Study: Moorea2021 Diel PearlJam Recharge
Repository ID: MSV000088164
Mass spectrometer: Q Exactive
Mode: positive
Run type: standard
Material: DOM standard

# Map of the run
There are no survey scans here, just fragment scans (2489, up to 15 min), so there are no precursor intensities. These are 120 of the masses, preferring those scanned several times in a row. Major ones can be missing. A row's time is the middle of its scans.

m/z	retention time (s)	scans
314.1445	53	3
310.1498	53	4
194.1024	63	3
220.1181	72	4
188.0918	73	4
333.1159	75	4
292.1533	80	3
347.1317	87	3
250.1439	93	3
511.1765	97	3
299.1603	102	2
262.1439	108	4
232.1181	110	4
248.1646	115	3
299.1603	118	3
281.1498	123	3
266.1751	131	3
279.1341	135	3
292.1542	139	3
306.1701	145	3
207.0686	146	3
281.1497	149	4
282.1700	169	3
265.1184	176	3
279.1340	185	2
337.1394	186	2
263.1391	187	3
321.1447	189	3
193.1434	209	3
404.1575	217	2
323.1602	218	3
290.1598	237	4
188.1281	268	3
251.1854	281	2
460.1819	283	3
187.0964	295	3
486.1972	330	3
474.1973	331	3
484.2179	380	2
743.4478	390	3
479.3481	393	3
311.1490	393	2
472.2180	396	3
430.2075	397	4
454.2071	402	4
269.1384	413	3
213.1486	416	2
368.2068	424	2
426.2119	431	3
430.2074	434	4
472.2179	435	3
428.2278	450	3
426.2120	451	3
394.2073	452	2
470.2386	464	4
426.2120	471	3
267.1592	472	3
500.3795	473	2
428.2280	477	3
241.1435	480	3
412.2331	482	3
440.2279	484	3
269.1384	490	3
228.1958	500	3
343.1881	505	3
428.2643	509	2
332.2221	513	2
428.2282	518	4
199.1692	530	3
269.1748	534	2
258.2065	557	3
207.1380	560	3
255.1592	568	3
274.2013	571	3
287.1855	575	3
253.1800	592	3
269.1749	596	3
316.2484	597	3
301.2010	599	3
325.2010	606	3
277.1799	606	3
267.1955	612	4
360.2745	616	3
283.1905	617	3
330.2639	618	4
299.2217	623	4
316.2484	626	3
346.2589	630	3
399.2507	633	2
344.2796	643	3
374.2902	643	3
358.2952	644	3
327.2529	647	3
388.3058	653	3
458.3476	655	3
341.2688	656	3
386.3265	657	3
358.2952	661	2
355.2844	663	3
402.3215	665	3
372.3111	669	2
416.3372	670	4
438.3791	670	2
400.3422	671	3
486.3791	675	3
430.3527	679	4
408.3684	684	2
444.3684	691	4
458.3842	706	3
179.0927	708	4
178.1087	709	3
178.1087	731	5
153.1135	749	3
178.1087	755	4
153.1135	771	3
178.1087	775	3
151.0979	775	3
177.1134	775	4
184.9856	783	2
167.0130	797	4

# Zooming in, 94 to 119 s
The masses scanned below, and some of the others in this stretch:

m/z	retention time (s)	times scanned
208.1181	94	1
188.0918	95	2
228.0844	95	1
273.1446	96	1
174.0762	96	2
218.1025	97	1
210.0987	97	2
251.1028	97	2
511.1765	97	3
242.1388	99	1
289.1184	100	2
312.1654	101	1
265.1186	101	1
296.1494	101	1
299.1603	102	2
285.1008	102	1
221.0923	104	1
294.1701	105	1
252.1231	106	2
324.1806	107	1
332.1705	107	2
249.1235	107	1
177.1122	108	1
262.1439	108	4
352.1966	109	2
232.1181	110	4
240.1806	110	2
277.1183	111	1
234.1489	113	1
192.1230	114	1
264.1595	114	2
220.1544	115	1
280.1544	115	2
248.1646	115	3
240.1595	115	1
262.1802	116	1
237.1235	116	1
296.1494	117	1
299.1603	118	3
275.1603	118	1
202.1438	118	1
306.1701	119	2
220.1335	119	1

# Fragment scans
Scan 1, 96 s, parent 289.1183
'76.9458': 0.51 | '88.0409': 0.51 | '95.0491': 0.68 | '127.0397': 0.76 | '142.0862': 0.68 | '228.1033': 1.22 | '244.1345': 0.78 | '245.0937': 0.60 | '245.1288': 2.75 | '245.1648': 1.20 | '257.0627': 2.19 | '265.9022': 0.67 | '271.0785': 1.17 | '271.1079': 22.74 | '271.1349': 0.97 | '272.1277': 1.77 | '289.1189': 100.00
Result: Ion formula probably C15H17N2O4+. This ion alone may not settle the call. Confidence 0.71.
Annotated peaks:
245.1288 = C14H17N2O2+ (CO2 lost)
271.1079 = C15H15N2O3+ (H2O lost)
289.1189 = C15H17N2O4+ precursor

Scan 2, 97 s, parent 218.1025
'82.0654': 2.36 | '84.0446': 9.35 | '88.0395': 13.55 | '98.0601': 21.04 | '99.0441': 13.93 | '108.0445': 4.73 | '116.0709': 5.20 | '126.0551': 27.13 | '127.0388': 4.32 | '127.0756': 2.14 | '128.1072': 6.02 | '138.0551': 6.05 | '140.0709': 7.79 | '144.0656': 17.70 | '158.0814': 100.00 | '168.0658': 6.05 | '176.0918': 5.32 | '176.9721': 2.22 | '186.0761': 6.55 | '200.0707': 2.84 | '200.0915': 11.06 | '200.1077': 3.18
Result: Ion formula C9H16NO5+; adduct and structure open. Confidence 1.00.
Annotated peaks:
84.0446 = C4H6NO+
88.0395 = C3H6NO2+
98.0601 = C5H8NO+
99.0441 = C5H7O2+
108.0445 = C6H6NO+
116.0709 = C5H10NO2+
126.0551 = C6H8NO2+ (C3H8O3 lost)
127.0388 = C6H7O3+ (C3H9NO2 lost)
128.1072 = C7H14NO+ (C2H2O4 lost)
138.0551 = C7H8NO2+
140.0709 = C7H10NO2+ (C2H6O3 lost)
144.0656 = C6H10NO3+ (C3H6O2 lost)
158.0814 = C7H12NO3+ (C2H4O2 lost)
168.0658 = C8H10NO3+
176.0918 = C7H14NO4+ (C2H2O lost)
186.0761 = C8H12NO4+ (CH4O lost)
200.0915 = C9H14NO4+ (H2O lost)

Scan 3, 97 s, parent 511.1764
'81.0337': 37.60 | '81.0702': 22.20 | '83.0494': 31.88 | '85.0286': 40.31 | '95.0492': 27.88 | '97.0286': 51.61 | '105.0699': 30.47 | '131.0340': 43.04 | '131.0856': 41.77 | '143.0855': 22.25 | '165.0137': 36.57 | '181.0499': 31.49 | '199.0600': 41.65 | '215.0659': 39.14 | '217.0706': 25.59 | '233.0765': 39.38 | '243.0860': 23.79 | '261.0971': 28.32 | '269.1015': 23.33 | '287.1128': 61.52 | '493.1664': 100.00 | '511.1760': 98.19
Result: Neutral losses: H2O to 493.1664. Formula candidates: C19H31N2O14+ 0.70; C21H36O10PS+ 0.10. If C19H31N2O14+: peaks explained: 493.1664 C19H29N2O13+, 287.1128 C13H19O7+, 269.1015 C13H17O6+, 261.0971 C11H17O7+, 243.0860 C11H15O6+, 233.0765 C8H13N2O6+, 217.0706 C9H13O6+, 215.0659 C8H11N2O5+, 199.0600 C9H11O5+, 181.0499 C9H9O4+, 165.0137 C3H5N2O6+, 143.0855 C11H11+, 131.0856 C10H11+, 131.0340 C5H7O4+, 105.0699 C8H9+, 97.0286 C5H5O2+, 95.0492 C6H7O+, 85.0286 C4H5O2+, 83.0494 C5H7O+, 81.0702 C6H9+, 81.0337 C5H5O+.

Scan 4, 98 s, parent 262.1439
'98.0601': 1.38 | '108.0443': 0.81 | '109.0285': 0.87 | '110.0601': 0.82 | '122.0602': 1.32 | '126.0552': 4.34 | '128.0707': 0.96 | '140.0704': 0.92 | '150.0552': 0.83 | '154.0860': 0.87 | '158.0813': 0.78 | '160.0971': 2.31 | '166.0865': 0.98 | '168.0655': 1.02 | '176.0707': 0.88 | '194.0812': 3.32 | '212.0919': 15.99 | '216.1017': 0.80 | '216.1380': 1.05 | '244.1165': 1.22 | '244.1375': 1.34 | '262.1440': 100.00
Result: Ion formula probably C15H20NO3+.

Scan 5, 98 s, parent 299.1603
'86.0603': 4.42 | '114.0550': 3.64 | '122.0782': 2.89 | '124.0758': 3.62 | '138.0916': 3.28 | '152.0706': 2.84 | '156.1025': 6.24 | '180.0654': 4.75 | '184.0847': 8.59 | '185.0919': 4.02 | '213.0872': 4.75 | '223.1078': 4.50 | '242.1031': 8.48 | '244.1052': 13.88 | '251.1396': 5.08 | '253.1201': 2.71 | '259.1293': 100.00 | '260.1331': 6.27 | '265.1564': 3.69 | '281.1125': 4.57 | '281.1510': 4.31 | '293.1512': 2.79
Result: Ion formula probably C14H23N2O5+. This ion alone may not settle the call. Confidence 0.77.
Annotated peaks:
86.0603 = C4H8NO+
156.1025 = C8H14NO2+
180.0654 = C9H10NO3+
185.0919 = C8H13N2O3+
213.0872 = C9H13N2O4+ (C5H10O lost)
223.1078 = C11H15N2O3+ (C3H8O2 lost)
242.1031 = C11H16NO5+ (C3H7N lost)
244.1052 = C10H16N2O5+•
251.1396 = C13H19N2O3+ (CH4O2 lost)
259.1293 = C11H19N2O5+ (C3H4 lost)

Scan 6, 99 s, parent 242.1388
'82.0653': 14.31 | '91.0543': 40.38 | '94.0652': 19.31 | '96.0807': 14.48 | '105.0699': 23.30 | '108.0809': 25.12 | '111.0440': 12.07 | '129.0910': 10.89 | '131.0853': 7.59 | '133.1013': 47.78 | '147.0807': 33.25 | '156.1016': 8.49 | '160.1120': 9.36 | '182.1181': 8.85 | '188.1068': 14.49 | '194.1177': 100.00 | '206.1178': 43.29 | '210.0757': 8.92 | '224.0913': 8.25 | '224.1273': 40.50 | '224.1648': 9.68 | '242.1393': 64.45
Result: Likely formula C12H19NO4 ([M+H]+, ion C12H20NO4+). Confidence 0.83.
Annotated peaks:
82.0653 = C5H8N+
91.0543 = C7H7+
94.0652 = C6H8N+
96.0807 = C6H10N+
105.0699 = C8H9+
108.0809 = C7H10N+
111.0440 = C6H7O2+
129.0910 = C7H13O2+
131.0853 = C10H11+
133.1013 = C10H13+
147.0807 = C10H11O+
156.1016 = C8H14NO2+ (C4H6O2 lost)
160.1120 = C11H14N+
182.1181 = C10H16NO2+ (C2H4O2 lost)
188.1068 = C12H14NO+ (3 H2O lost)
194.1177 = C11H16NO2+ (CH4O2 lost)
206.1178 = C12H16NO2+ (2 H2O lost)
242.1393 = C12H20NO4+ precursor

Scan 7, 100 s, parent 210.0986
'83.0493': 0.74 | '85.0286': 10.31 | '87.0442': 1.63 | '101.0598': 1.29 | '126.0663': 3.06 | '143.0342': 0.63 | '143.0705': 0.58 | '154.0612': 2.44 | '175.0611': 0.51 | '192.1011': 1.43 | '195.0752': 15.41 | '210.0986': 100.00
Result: Likely formula C8H11N5O2 ([M+H]+, ion C8H12N5O2+). Confidence 0.91.
Annotated peaks:
83.0493 = C5H7O+
85.0286 = C4H5O2+
87.0442 = C4H7O2+
101.0598 = C5H9O2+
126.0663 = C5H8N3O+ (C3H4N2O lost)
154.0612 = C6H8N3O2+ (C2H4N2 lost)
195.0752 = C7H9N5O2+•
210.0986 = C8H12N5O2+ precursor

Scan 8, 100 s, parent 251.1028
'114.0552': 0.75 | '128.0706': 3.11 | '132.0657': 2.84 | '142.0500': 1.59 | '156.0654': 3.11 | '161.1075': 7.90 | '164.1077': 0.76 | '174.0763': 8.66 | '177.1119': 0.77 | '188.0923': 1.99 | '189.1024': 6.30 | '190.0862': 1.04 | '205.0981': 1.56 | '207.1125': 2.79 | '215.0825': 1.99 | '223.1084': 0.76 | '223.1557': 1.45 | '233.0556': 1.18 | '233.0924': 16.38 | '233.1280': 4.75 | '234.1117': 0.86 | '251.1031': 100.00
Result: Ion formula C12H15N2O4+; adduct and structure open. Confidence 0.99.
Annotated peaks:
114.0552 = C5H8NO2+
128.0706 = C6H10NO2+
132.0657 = C5H10NO3+
142.0500 = C6H8NO3+
156.0654 = C7H10NO3+ (C5H5NO lost)
161.1075 = C10H13N2+ (C2H2O4 lost)
164.1077 = C10H14NO+ (C2HNO3 lost)
174.0763 = C7H12NO4+ (C5H3N lost)
189.1024 = C11H13N2O+ (CH2O3 lost)
190.0862 = C11H12NO2+ (CH3NO2 lost)
205.0981 = C11H13N2O2+ (CH2O2 lost)
207.1125 = C11H15N2O2+ (CO2 lost)
215.0825 = C12H11N2O2+ (2 H2O lost)
223.1084 = C11H15N2O3+ (CO lost)
233.0924 = C12H13N2O3+ (H2O lost)
251.1031 = C12H15N2O4+ precursor

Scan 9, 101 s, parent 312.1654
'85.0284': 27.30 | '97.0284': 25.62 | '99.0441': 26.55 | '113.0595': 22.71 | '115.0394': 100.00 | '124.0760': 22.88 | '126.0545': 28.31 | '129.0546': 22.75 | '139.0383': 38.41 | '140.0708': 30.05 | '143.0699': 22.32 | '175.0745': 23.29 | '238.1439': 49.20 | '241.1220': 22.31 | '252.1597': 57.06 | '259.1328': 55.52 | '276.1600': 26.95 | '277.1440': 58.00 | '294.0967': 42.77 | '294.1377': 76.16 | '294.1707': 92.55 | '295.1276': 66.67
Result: Low-mass fragments fit 99.0441 C5H7O2+, 97.0284 C5H5O2+, 85.0284 C4H5O2+.

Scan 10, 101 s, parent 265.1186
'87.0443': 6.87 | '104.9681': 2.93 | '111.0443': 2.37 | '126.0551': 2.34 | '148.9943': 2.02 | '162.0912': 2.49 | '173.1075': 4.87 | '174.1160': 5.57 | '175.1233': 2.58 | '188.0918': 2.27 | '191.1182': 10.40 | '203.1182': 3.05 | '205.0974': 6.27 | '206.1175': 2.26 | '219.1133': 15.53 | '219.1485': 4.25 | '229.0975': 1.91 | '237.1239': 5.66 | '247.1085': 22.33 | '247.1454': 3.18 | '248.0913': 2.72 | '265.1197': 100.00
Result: Ion formula C13H17N2O4+; adduct and structure open. Confidence 1.00.
Annotated peaks:
87.0443 = C4H7O2+
111.0443 = C6H7O2+
126.0551 = C6H8NO2+
162.0912 = C10H12NO+
173.1075 = C11H13N2+ (C2H4O4 lost)
174.1160 = C11H14N2+•
175.1233 = C11H15N2+ (C2H2O4 lost)
188.0918 = C8H14NO4+ (C5H3N lost)
191.1182 = C11H15N2O+ (C2H2O3 lost)
203.1182 = C12H15N2O+ (CH2O3 lost)
205.0974 = C11H13N2O2+ (C2H4O2 lost)
206.1175 = C12H16NO2+ (CHNO2 lost)
219.1133 = C12H15N2O2+ (CH2O2 lost)
229.0975 = C13H13N2O2+ (2 H2O lost)
237.1239 = C12H17N2O3+ (CO lost)
247.1085 = C13H15N2O3+ (H2O lost)
248.0913 = C13H14NO4+ (NH3 lost)
265.1197 = C13H17N2O4+ precursor

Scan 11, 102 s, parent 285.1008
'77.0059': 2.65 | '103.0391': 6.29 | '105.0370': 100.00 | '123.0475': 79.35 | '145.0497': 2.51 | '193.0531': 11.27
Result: Neutral losses: C6H10O5 to 123.0475, C6H12O6 to 105.0370. Formula candidates: C10H21O7S+ 0.53. Top candidate: [M+H]+ of C10H20O7S. If C10H21O7S+: assigned product ions: 193.0531 C7H13O4S+, 123.0475 C4H11O2S+, 105.0370 C4H9OS+, 103.0391 C4H7O3+.

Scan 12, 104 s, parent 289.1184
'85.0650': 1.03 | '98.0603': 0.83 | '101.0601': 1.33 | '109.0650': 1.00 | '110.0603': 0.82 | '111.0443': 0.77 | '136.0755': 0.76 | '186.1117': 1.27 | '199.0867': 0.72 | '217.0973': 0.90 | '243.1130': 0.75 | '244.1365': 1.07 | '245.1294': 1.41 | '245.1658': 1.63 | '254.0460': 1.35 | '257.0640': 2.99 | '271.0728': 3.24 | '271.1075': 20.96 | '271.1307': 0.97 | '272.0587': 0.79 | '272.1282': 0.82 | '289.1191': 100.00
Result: Likely formula C15H16N2O4 ([M+H]+, ion C15H17N2O4+). Confidence 0.73.
Chance of each structure for C15H16N2O4 [M+H]+:
Apaziquone, Cn1c(C=CCO)c(CO)c2c1C(=O)C=C(N1CC1)C2=O, p=50%
other, p=50%
Annotated peaks:
85.0650 = C5H9O+
101.0601 = C5H9O2+
109.0650 = C7H9O+
217.0973 = C12H13N2O2+ (C3H4O2 lost)
245.1294 = C14H17N2O2+ (CO2 lost)
271.1075 = C15H15N2O3+ (H2O lost)
289.1191 = C15H17N2O4+ precursor

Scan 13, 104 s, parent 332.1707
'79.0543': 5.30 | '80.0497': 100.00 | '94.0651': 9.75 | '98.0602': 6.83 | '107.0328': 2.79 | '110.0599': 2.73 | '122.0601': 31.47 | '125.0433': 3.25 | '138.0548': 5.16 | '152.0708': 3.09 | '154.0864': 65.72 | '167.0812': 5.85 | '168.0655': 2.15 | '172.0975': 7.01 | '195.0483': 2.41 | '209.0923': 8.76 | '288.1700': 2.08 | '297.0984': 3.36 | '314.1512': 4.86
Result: Ion formula probably C15H26NO7+. Confidence 0.55.
Annotated peaks:
79.0543 = C6H7+
80.0497 = C5H6N+
94.0651 = C6H8N+
98.0602 = C5H8NO+
122.0601 = C7H8NO+
138.0548 = C7H8NO2+
154.0864 = C8H12NO2+
172.0975 = C8H14NO3+

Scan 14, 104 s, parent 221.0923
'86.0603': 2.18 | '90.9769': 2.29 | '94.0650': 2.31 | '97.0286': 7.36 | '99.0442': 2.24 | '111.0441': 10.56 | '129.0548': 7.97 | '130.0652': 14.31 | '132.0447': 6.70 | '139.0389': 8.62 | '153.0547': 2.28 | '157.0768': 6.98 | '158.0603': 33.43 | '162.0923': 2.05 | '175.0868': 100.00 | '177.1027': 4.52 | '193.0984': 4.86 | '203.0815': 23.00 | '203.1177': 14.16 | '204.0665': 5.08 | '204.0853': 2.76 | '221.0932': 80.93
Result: [M+H]+ of C11H12N2O3; best candidate, uncertain: Oxindolylalanine, NC(CC1C(=O)Nc2ccccc21)C(=O)O. Confidence 0.60.
Chance of each structure for C11H12N2O3 [M+H]+:
Oxindolylalanine, NC(CC1C(=O)Nc2ccccc21)C(=O)O, p=60%
O=C(O)C1CC2c3ccccc3NOC2N1, p=4%
2-(3-amino-2-oxo-3,4-dihydro-1H-quinolin-4-yl)acetic acid, NC1C(=O)Nc2ccccc2C1CC(=O)O, p=4%
O=C(O)C1CC2(O)c3ccccc3NC2N1, p=3%
other, p=29%
Annotated peaks:
97.0286 = C5H5O2+
111.0441 = C6H7O2+
129.0548 = C6H9O3+ (C5H4N2 lost)
130.0652 = C9H8N+ (C2H5NO3 lost)
132.0447 = C8H6NO+ (C3H7NO2 lost)
139.0389 = C7H7O3+ (C4H6N2 lost)
157.0768 = C10H9N2+ (CH2O2 + H2O lost)
158.0603 = C10H8NO+ (CH5NO2 lost)
175.0868 = C10H11N2O+ (CH2O2 lost)
177.1027 = C10H13N2O+ (CO2 lost)
203.0815 = C11H11N2O2+ (H2O lost)
204.0665 = C11H10NO3+ (NH3 lost)
221.0932 = C11H13N2O3+ precursor

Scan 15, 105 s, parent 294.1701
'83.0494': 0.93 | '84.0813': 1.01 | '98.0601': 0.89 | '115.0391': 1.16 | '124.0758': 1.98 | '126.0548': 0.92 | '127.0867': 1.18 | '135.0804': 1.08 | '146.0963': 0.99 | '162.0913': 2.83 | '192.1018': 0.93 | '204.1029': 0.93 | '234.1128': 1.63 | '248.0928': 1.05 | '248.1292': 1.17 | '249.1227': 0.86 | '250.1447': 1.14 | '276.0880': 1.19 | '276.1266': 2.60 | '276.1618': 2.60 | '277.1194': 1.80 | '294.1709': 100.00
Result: Ion formula C16H24NO4+; adduct and structure open. Confidence 0.94.
Annotated peaks:
83.0494 = C5H7O+
84.0813 = C5H10N+
98.0601 = C5H8NO+
115.0391 = C5H7O3+
124.0758 = C7H10NO+
126.0548 = C6H8NO2+
135.0804 = C9H11O+
146.0963 = C10H12N+
162.0913 = C10H12NO+
192.1018 = C11H14NO2+
204.1029 = C12H14NO2+ (C4H10O2 lost)
234.1128 = C13H16NO3+ (C3H8O lost)
248.1292 = C14H18NO3+ (C2H6O lost)
250.1447 = C14H20NO3+ (C2H4O lost)
294.1709 = C16H24NO4+ precursor

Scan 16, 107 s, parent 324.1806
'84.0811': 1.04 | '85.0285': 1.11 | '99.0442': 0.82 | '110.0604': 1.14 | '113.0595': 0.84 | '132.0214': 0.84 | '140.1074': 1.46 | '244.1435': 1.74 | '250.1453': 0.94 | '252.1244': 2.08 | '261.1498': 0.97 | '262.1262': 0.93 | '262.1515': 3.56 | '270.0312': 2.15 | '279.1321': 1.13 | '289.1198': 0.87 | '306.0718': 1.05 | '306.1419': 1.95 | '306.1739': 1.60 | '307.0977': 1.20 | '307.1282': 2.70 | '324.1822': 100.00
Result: Ion formula probably C17H26NO5+. This ion alone may not settle the call.

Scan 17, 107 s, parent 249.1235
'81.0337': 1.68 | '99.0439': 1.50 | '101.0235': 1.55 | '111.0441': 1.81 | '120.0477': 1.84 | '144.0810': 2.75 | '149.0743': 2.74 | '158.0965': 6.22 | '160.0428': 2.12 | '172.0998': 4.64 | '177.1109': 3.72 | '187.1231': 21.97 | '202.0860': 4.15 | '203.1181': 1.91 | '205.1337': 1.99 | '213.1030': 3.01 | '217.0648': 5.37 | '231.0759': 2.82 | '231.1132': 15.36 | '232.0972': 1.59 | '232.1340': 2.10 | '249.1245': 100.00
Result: Ion formula C13H17N2O3+; adduct and structure open. Confidence 1.00.
Annotated peaks:
81.0337 = C5H5O+
99.0439 = C5H7O2+
101.0235 = C4H5O3+
111.0441 = C6H7O2+
144.0810 = C10H10N+
158.0965 = C11H12N+ (C2H5NO3 lost)
172.0998 = C11H12N2+•
187.1231 = C12H15N2+ (CH2O3 lost)
202.0860 = C12H12NO2+ (CH5NO lost)
203.1181 = C12H15N2O+ (CH2O2 lost)
205.1337 = C12H17N2O+ (CO2 lost)
213.1030 = C13H13N2O+ (2 H2O lost)
231.1132 = C13H15N2O2+ (H2O lost)
232.0972 = C13H14NO3+ (NH3 lost)
249.1245 = C13H17N2O3+ precursor

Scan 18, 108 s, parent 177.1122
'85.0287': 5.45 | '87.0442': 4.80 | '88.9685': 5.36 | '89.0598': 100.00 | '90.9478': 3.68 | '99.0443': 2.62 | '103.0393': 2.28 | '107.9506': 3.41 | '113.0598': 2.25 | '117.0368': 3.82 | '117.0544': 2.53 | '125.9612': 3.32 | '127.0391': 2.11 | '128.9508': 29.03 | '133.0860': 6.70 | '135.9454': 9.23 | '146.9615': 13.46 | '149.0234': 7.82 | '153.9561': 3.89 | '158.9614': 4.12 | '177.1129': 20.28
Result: Ion formula C8H17O4+; adduct and structure open. Confidence 0.98.
Annotated peaks:
85.0287 = C4H5O2+
87.0442 = C4H7O2+ (C4H10O2 lost)
89.0598 = C4H9O2+ (C4H8O2 lost)
133.0860 = C6H13O3+ (C2H4O lost)
177.1129 = C8H17O4+ precursor

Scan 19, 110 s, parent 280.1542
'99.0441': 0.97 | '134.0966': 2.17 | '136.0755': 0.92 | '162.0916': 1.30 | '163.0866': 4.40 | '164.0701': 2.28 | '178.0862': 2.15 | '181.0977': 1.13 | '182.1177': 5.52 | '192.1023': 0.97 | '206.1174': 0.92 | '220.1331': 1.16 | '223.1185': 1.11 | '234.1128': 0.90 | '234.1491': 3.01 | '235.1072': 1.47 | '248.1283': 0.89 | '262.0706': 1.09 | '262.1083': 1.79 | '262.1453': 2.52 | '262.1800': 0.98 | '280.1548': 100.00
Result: Ion formula probably C15H22NO4+. Confidence 0.89.
Annotated peaks:
99.0441 = C5H7O2+
134.0966 = C9H12N+
136.0755 = C8H10NO+
162.0916 = C10H12NO+
164.0701 = C9H10NO2+
178.0862 = C10H12NO2+
182.1177 = C10H16NO2+ (C5H6O2 lost)
192.1023 = C11H14NO2+ (C4H8O2 lost)
206.1174 = C12H16NO2+ (C3H6O2 lost)
220.1331 = C13H18NO2+ (C2H4O2 lost)
234.1128 = C13H16NO3+ (C2H6O lost)
234.1491 = C14H20NO2+ (CH2O2 lost)
248.1283 = C14H18NO3+ (CH4O lost)
280.1548 = C15H22NO4+ precursor

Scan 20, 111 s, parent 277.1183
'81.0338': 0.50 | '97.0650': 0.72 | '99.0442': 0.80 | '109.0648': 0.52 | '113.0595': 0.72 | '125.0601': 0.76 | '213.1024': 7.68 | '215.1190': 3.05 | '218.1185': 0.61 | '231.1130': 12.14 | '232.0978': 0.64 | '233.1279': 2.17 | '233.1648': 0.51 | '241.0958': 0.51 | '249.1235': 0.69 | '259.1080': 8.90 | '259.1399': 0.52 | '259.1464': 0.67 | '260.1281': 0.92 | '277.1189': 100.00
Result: Ion formula C14H17N2O4+; adduct and structure open. Confidence 1.00.
Annotated peaks:
81.0338 = C5H5O+
97.0650 = C6H9O+
99.0442 = C5H7O2+
109.0648 = C7H9O+
113.0595 = C6H9O2+
125.0601 = C7H9O2+
213.1024 = C13H13N2O+ (CH2O2 + H2O lost)
218.1185 = C13H16NO2+ (CHNO2 lost)
231.1130 = C13H15N2O2+ (CH2O2 lost)
232.0978 = C13H14NO3+ (CH3NO lost)
233.1279 = C13H17N2O2+ (CO2 lost)
249.1235 = C13H17N2O3+ (CO lost)
259.1080 = C14H15N2O3+ (H2O lost)
277.1189 = C14H17N2O4+ precursor

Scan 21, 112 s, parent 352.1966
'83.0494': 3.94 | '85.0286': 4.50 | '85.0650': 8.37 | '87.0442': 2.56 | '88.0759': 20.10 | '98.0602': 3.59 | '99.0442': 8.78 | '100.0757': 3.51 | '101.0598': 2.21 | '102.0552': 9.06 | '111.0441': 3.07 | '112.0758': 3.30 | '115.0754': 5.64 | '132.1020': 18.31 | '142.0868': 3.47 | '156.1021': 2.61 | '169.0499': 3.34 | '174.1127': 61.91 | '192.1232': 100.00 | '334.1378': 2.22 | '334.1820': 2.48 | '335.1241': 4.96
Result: Ion formula C15H30NO8+; adduct and structure open. Confidence 0.99. Class: Organooxygen compounds.
Annotated peaks:
85.0286 = C4H5O2+
85.0650 = C5H9O+
88.0759 = C4H10NO+
99.0442 = C5H7O2+
102.0552 = C4H8NO2+
115.0754 = C6H11O2+
132.1020 = C6H14NO2+
174.1127 = C8H16NO3+
192.1232 = C8H18NO4+

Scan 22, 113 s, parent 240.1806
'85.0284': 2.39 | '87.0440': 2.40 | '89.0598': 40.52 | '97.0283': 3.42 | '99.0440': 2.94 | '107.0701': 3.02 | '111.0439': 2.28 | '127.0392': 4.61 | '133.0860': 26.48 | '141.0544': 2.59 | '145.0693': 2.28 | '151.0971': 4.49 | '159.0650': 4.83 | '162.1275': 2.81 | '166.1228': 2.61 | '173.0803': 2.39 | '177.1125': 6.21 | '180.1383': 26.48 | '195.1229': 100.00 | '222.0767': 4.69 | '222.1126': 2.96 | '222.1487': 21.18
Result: Likely formula C10H22O5 ([M+NH4]+, ion C10H26NO5+). Confidence 0.90. Class: Organooxygen compounds.
Chance of each structure for C10H22O5 [M+NH4]+:
3,6,9,12-Tetraoxatetradecan-1-ol, CCOCCOCCOCCOCCO, p=43%
other, p=57%
Annotated peaks:
89.0598 = C4H9O2+
151.0971 = C6H15O4+ (C4H11NO lost)
177.1125 = C8H17O4+
195.1229 = C8H19O5+ (C2H7N lost)

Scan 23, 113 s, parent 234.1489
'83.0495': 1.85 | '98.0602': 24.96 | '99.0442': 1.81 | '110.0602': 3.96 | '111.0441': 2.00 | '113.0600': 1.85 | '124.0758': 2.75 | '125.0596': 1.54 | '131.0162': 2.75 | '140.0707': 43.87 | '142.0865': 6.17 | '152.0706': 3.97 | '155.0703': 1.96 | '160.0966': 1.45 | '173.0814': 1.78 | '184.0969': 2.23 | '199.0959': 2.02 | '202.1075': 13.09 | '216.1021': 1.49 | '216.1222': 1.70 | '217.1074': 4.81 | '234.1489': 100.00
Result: Ion formula probably C14H20NO2+. Possibly formed in the source. Confidence 0.87.
Annotated peaks:
83.0495 = C5H7O+
98.0602 = C5H8NO+
99.0442 = C5H7O2+
110.0602 = C6H8NO+
111.0441 = C6H7O2+
113.0600 = C6H9O2+
124.0758 = C7H10NO+
140.0707 = C7H10NO2+ (C7H10 lost)
142.0865 = C7H12NO2+ (C7H8 lost)
152.0706 = C8H10NO2+ (C6H10 lost)
234.1489 = C14H20NO2+ precursor

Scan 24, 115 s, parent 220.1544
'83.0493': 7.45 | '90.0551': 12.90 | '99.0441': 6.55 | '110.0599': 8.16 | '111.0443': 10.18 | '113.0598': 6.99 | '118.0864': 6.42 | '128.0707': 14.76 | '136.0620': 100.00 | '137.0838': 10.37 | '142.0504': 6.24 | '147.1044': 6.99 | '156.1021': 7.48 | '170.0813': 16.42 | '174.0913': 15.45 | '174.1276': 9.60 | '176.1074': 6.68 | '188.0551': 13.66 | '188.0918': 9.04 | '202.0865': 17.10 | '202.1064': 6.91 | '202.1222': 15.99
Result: Ion formula C10H22NO4+; adduct and structure open. This ion alone may not settle the call.

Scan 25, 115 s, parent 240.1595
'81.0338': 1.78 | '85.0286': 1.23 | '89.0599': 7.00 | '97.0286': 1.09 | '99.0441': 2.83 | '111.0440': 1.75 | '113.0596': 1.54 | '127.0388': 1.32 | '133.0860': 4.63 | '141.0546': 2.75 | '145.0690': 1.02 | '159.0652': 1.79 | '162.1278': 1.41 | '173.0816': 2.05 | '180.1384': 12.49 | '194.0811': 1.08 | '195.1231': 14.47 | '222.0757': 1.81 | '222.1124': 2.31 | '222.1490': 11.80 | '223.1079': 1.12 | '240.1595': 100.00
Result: Ion formula probably C13H22NO3+. This spectrum alone may not be enough to confirm it. Confidence 0.75.
Annotated peaks:
81.0338 = C5H5O+
85.0286 = C4H5O2+
97.0286 = C5H5O2+
99.0441 = C5H7O2+
111.0440 = C6H7O2+
113.0596 = C6H9O2+
127.0388 = C6H7O3+
141.0546 = C7H9O3+ (C6H13N lost)
162.1278 = C11H16N+ (C2H6O3 lost)
180.1384 = C11H18NO+ (C2H4O2 lost)
222.1490 = C13H20NO2+ (H2O lost)
240.1595 = C13H22NO3+ precursor

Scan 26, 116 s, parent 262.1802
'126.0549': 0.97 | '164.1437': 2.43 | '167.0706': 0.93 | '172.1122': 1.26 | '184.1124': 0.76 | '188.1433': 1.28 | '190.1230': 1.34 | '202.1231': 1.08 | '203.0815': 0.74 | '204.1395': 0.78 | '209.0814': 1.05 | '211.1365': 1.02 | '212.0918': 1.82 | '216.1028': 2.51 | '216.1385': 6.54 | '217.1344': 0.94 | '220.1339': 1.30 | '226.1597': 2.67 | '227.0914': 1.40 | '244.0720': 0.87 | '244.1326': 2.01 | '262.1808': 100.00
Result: Likely formula C16H23NO2 ([M+H]+, ion C16H24NO2+). Confidence 0.90.
Chance of each structure for C16H23NO2 [M+H]+:
Ethoheptazine, CCOC(=O)C1(c2ccccc2)CCCN(C)CC1, p=31%
other, p=69%
Annotated peaks:
126.0549 = C6H8NO2+
164.1437 = C11H18N+ (C5H6O2 lost)
172.1122 = C12H14N+ (C4H10O2 lost)
184.1124 = C13H14N+
188.1433 = C13H18N+ (C3H6O2 lost)
190.1230 = C12H16NO+ (C4H8O lost)
202.1231 = C13H16NO+ (C3H8O lost)
211.1365 = C15H17N+•
216.1385 = C14H18NO+ (C2H6O lost)
220.1339 = C13H18NO2+ (C3H6 lost)
226.1597 = C16H20N+ (2 H2O lost)
262.1808 = C16H24NO2+ precursor

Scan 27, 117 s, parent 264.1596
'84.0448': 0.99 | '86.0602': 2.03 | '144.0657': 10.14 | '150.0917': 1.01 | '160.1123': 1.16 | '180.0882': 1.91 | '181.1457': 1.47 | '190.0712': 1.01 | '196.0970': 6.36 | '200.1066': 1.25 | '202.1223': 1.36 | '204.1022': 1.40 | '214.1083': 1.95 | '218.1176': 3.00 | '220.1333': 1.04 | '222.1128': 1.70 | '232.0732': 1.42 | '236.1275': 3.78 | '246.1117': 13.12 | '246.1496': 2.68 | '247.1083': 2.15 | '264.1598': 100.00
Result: Ion formula probably C15H22NO3+. Confidence 0.80.
Annotated peaks:
84.0448 = C4H6NO+
86.0602 = C4H8NO+
144.0657 = C6H10NO3+
150.0917 = C9H12NO+
160.1123 = C11H14N+
196.0970 = C10H14NO3+ (C5H8 lost)
200.1066 = C13H14NO+
202.1223 = C13H16NO+ (C2H6O2 lost)
204.1022 = C12H14NO2+ (C3H8O lost)
218.1176 = C13H16NO2+ (C2H6O lost)
220.1333 = C13H18NO2+ (C2H4O lost)
222.1128 = C12H16NO3+ (C3H6 lost)
236.1275 = C13H18NO3+ (C2H4 lost)
246.1496 = C15H20NO2+ (H2O lost)
264.1598 = C15H22NO3+ precursor

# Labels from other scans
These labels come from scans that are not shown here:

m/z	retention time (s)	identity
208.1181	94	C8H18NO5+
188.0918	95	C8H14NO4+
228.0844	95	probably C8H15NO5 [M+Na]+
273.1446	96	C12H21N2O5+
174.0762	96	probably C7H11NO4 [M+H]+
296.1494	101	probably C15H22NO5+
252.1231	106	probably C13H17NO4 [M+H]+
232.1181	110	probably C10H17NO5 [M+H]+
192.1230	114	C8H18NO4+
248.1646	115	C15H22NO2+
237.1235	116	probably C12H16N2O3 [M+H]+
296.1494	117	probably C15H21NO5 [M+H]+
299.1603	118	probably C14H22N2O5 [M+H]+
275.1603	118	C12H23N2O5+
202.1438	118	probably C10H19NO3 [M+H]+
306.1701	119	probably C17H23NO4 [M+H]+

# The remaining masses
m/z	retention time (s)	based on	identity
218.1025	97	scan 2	C9H16NO5+
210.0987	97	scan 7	probably C8H11N5O2 [M+H]+
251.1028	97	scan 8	C12H15N2O4+
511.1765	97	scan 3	unknown
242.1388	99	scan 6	probably C12H19NO4 [M+H]+
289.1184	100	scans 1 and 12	probably C15H16N2O4 [M+H]+
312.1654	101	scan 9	unknown
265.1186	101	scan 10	C13H17N2O4+
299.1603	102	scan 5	tentatively C14H23N2O5+
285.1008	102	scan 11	unknown
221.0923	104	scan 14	tentatively Oxindolylalanine, C11H12N2O3 [M+H]+
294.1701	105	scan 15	C16H24NO4+
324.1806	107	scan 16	tentatively C17H26NO5+
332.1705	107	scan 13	tentatively C15H26NO7+
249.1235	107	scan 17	C13H17N2O3+
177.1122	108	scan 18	C8H17O4+
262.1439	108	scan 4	tentatively C15H20NO3+
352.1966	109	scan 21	C15H30NO8+
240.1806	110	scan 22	probably C10H22O5 [M+NH4]+
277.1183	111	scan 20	C14H17N2O4+
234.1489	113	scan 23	tentatively C14H20NO2+
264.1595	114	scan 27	tentatively C15H22NO3+
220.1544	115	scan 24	probably C10H22NO4+
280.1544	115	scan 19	tentatively C15H22NO4+
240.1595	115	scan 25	tentatively C13H22NO3+
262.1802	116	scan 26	probably C16H23NO2 [M+H]+
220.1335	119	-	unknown